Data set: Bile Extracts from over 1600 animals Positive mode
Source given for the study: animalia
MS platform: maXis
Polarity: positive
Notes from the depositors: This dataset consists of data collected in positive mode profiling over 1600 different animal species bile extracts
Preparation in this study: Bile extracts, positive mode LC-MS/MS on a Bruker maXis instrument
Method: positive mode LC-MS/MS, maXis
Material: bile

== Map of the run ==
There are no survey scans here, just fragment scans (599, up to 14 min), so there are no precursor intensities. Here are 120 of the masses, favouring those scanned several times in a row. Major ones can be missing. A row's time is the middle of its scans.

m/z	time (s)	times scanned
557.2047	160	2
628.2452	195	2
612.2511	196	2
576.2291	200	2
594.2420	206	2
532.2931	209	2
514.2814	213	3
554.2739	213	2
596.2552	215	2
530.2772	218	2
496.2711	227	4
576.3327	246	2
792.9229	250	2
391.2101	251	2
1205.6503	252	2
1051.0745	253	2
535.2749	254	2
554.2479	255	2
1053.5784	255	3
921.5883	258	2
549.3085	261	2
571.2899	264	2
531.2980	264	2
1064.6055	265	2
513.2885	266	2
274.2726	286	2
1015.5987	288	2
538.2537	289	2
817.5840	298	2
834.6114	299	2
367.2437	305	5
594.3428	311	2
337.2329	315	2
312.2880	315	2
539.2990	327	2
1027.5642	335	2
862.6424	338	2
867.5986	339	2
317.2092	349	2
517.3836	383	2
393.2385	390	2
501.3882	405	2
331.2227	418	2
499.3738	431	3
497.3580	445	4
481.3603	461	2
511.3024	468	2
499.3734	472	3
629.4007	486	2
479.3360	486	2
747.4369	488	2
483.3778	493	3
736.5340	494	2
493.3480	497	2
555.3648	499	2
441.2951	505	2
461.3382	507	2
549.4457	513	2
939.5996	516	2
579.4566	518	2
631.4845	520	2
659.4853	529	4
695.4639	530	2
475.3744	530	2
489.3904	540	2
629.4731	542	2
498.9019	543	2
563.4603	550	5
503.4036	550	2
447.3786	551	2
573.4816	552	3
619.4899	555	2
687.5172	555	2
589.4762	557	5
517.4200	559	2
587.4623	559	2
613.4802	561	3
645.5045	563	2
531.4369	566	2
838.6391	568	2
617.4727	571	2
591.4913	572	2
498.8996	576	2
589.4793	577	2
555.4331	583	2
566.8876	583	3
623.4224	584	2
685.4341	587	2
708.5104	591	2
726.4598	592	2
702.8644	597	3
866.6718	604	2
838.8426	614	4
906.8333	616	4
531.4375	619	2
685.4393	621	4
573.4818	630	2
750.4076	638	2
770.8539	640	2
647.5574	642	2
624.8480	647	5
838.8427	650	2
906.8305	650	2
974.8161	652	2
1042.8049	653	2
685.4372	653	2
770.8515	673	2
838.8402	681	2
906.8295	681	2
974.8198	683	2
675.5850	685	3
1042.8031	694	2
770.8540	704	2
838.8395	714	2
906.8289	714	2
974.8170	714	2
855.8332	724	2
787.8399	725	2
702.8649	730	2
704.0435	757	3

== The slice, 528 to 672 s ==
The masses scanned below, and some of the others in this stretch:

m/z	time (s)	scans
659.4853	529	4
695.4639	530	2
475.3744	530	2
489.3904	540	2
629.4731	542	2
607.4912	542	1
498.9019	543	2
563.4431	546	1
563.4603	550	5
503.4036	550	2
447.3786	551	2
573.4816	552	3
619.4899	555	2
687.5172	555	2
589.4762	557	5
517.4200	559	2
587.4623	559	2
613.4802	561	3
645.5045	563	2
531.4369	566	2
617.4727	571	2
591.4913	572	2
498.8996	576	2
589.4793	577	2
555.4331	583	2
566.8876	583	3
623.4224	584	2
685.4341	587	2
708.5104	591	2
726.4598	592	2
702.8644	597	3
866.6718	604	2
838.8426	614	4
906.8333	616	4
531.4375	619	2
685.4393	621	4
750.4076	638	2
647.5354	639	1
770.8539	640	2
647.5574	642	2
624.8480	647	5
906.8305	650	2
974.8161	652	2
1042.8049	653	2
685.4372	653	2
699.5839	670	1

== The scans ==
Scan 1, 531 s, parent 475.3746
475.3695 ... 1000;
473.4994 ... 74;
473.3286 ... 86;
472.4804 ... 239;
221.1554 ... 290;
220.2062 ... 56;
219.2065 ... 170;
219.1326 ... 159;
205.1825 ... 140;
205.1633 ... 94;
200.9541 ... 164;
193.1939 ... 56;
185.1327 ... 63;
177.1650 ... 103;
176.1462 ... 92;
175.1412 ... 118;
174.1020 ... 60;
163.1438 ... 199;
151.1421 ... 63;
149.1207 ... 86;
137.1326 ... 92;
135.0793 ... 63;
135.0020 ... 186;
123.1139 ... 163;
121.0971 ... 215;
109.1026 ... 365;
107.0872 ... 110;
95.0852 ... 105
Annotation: By mass alone: 109.1026 C8H13+, 107.0872 C8H11+. Formula: undetermined. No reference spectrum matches.

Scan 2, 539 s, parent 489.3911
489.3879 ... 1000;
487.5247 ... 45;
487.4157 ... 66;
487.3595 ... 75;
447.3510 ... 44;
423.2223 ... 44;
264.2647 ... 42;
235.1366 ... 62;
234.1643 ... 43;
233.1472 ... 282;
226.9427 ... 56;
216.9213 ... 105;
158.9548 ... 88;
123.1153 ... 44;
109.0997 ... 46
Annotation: Tentative composition C29H54NaO4+. This ion alone may not settle the call.

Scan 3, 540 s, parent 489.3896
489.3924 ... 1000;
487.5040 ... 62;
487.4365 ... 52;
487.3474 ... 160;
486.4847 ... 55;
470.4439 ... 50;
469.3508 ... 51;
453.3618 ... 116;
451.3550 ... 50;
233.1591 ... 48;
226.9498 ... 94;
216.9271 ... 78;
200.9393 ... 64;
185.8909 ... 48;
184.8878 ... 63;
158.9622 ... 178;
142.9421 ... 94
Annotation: Tentative composition C29H54NaO4+. This ion alone may not settle the call.

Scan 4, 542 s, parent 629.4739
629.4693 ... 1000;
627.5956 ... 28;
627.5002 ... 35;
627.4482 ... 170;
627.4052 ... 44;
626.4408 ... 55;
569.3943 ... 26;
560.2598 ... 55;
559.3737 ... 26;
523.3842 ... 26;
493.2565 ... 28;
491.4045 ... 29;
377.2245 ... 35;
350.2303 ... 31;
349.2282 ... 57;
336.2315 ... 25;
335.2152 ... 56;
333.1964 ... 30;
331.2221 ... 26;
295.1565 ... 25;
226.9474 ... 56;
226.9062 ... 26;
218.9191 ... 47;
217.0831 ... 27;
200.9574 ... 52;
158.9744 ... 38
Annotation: Tentative composition C37H66NaO6+. A better scan would help confirm this.

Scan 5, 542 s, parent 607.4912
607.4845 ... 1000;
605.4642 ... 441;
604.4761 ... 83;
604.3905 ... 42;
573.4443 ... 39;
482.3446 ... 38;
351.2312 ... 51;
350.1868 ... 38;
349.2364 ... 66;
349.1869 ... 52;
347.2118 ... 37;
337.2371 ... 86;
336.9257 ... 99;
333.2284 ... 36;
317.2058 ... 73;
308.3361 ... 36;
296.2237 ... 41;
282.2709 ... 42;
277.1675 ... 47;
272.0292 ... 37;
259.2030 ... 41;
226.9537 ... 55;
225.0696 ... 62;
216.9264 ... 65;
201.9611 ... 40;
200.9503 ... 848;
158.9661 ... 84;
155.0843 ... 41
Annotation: Tentative composition C37H67O6+. This ion alone may not settle the call.

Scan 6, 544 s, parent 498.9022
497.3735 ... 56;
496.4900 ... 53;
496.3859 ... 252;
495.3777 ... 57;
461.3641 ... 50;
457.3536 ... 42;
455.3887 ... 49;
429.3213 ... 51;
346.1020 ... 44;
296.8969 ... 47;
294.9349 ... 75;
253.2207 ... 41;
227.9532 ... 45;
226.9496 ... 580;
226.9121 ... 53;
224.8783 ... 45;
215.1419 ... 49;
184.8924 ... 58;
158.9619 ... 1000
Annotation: Likely salt cluster ion. Estimated probability 0.80.

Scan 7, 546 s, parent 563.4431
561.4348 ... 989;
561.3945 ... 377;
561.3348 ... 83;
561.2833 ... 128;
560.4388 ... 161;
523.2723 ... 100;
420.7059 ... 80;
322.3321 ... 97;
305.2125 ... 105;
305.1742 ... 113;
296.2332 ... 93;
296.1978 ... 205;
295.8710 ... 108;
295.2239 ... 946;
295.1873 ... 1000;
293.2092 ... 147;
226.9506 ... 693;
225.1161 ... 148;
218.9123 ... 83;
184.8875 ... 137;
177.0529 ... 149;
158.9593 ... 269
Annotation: Tentative composition C36H60NaO3+. This ion alone may not settle the call.

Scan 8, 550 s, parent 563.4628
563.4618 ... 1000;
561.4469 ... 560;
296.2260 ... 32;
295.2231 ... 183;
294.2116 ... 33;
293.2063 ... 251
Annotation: Ion formula C33H64NaO5+; adduct and structure open.

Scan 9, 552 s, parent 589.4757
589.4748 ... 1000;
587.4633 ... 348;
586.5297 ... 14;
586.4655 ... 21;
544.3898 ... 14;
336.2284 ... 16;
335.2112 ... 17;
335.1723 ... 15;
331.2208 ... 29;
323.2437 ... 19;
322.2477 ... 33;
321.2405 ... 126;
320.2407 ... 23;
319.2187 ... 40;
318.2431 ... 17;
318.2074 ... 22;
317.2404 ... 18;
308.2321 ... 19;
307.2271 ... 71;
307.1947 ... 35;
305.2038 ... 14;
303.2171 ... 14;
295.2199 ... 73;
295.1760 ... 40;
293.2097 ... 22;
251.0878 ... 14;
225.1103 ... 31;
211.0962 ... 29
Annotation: Candidate ion formulas, none certain: C32H65N2O7+ 0.17. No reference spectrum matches.

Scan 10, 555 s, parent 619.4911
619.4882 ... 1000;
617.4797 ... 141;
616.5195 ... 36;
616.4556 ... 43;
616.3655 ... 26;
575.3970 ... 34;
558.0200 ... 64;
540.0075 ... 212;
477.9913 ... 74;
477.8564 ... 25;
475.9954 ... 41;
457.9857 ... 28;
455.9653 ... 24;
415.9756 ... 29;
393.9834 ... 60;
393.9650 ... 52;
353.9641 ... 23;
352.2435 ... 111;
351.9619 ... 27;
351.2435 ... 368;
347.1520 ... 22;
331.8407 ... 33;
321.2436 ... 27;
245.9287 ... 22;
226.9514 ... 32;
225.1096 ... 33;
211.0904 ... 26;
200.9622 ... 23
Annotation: Tentative composition C38H67O6+. A better scan would help confirm this.

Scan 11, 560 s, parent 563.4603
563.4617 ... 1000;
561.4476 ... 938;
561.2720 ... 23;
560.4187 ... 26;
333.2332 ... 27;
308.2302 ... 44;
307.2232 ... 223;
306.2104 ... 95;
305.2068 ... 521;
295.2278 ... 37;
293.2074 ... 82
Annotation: Ion formula C33H64NaO5+; adduct and structure open. A better scan would help confirm this.

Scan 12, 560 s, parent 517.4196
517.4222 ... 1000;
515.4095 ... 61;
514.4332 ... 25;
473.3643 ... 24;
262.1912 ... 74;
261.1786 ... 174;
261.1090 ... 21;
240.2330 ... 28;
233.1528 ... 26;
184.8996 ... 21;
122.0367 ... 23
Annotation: Candidate ion formulas, none certain: C28H57N2O6+ 0.15. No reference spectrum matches.

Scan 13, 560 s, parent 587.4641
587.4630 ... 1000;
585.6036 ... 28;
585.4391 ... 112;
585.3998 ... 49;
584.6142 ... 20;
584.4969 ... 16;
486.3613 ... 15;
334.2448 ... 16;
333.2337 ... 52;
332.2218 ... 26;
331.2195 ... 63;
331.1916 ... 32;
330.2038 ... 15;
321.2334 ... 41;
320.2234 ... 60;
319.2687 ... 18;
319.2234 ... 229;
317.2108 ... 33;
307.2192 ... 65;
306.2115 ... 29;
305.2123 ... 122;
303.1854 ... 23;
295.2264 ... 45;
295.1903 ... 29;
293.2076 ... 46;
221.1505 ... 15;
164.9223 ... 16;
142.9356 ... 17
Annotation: Tentative composition C35H64NaO5+. A better scan would help confirm this.

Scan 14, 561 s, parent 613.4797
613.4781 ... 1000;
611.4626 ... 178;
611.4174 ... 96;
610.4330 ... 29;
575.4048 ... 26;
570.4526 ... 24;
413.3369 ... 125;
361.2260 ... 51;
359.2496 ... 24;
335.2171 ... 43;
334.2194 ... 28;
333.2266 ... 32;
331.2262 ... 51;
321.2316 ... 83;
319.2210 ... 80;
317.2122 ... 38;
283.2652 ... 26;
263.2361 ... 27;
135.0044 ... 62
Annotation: Tentative composition C39H65O5+. A better scan would help confirm this.

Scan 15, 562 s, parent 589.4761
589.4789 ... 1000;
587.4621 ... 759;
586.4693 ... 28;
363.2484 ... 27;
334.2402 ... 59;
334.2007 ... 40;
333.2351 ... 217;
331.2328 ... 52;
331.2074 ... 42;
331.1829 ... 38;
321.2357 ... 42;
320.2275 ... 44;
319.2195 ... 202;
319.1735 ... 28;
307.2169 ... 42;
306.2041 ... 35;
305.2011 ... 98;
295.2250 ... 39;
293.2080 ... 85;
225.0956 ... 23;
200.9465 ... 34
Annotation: Tentative composition C35H66NaO5+. A better scan would help confirm this.

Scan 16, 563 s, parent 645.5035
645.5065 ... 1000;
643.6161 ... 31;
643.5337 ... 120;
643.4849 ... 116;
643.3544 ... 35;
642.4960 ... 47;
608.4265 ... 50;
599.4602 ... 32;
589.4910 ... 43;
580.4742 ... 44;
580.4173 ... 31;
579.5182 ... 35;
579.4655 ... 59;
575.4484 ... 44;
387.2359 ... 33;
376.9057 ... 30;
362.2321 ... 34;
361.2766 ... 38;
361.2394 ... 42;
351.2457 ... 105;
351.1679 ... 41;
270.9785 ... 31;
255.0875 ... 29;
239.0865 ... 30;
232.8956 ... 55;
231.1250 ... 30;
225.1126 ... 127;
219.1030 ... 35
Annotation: Losses from the precursor: C2H6O to 599.4602. Tentative composition C38H70NaO6+. A better scan would help confirm this.

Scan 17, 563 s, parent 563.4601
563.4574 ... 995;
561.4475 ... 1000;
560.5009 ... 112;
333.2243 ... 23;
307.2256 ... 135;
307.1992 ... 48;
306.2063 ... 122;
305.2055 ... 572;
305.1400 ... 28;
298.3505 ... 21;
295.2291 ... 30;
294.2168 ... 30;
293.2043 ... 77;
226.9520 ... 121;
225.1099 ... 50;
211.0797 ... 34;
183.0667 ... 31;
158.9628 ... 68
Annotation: Candidate ion formulas, none certain: C30H63N2O7+ 0.10. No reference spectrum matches.

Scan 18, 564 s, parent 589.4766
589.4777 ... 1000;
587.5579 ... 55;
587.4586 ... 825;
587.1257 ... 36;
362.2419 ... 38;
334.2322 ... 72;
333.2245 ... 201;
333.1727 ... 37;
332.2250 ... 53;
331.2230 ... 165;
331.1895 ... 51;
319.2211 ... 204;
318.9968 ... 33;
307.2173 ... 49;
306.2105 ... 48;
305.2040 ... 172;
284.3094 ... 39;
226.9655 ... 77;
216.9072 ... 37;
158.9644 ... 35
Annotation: Ion formula C35H66NaO5+; adduct and structure open. A better scan would help confirm this.

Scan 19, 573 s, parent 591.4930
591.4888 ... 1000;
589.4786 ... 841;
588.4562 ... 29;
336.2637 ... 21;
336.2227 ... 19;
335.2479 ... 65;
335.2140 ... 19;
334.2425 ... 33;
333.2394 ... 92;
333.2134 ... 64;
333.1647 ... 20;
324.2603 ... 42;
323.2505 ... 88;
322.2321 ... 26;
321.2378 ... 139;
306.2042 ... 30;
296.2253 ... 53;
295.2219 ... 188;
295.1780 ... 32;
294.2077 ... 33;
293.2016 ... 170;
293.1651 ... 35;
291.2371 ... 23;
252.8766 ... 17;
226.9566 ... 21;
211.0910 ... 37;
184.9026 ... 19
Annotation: Candidate ion formulas, none certain: C32H67N2O7+ 0.15. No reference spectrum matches.

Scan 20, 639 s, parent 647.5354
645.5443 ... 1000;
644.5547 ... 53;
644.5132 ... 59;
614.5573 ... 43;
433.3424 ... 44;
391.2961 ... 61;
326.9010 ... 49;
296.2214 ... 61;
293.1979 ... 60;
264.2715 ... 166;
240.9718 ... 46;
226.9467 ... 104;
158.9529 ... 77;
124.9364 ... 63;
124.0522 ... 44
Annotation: Tentative composition C42H72NaO3+. This ion alone may not settle the call. Much of the strong signal is not assigned to this ion.

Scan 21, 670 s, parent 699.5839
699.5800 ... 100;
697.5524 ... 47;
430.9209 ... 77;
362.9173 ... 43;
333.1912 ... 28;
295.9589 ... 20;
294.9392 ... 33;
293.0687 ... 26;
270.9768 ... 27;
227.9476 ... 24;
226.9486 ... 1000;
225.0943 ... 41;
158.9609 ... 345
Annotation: Likely inorganic or metal-containing ion. Estimated probability 0.80.

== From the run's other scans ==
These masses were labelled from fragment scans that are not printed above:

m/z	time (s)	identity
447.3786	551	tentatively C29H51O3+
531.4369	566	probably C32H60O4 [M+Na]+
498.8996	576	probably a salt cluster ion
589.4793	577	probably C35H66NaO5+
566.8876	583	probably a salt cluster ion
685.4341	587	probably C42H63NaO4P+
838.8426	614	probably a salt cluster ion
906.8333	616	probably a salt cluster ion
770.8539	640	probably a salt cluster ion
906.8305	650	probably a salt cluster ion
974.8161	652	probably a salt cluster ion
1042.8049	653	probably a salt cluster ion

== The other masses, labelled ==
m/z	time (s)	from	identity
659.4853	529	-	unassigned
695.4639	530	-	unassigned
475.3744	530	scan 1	unassigned
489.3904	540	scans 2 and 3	tentatively C29H54NaO4+
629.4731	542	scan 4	tentatively C37H66NaO6+
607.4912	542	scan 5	tentatively C37H67O6+
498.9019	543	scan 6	probably a salt cluster ion
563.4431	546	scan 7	tentatively C36H60NaO3+
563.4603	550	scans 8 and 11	probably C33H64NaO5+
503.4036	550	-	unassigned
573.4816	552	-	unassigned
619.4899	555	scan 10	tentatively C38H67O6+
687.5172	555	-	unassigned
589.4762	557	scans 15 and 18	tentatively C35H66NaO5+
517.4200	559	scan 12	unassigned
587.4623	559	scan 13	tentatively C35H64NaO5+
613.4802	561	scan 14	tentatively C39H65O5+
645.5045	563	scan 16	tentatively C38H70NaO6+
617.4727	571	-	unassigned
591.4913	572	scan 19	unassigned
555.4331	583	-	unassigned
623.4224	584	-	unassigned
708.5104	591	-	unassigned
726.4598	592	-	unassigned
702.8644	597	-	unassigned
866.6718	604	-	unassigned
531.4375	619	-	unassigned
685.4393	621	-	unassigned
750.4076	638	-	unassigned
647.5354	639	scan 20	tentatively C42H72NaO3+ (the spectrum may be mixed)
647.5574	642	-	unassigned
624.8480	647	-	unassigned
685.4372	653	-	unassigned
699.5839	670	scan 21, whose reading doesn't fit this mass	unassigned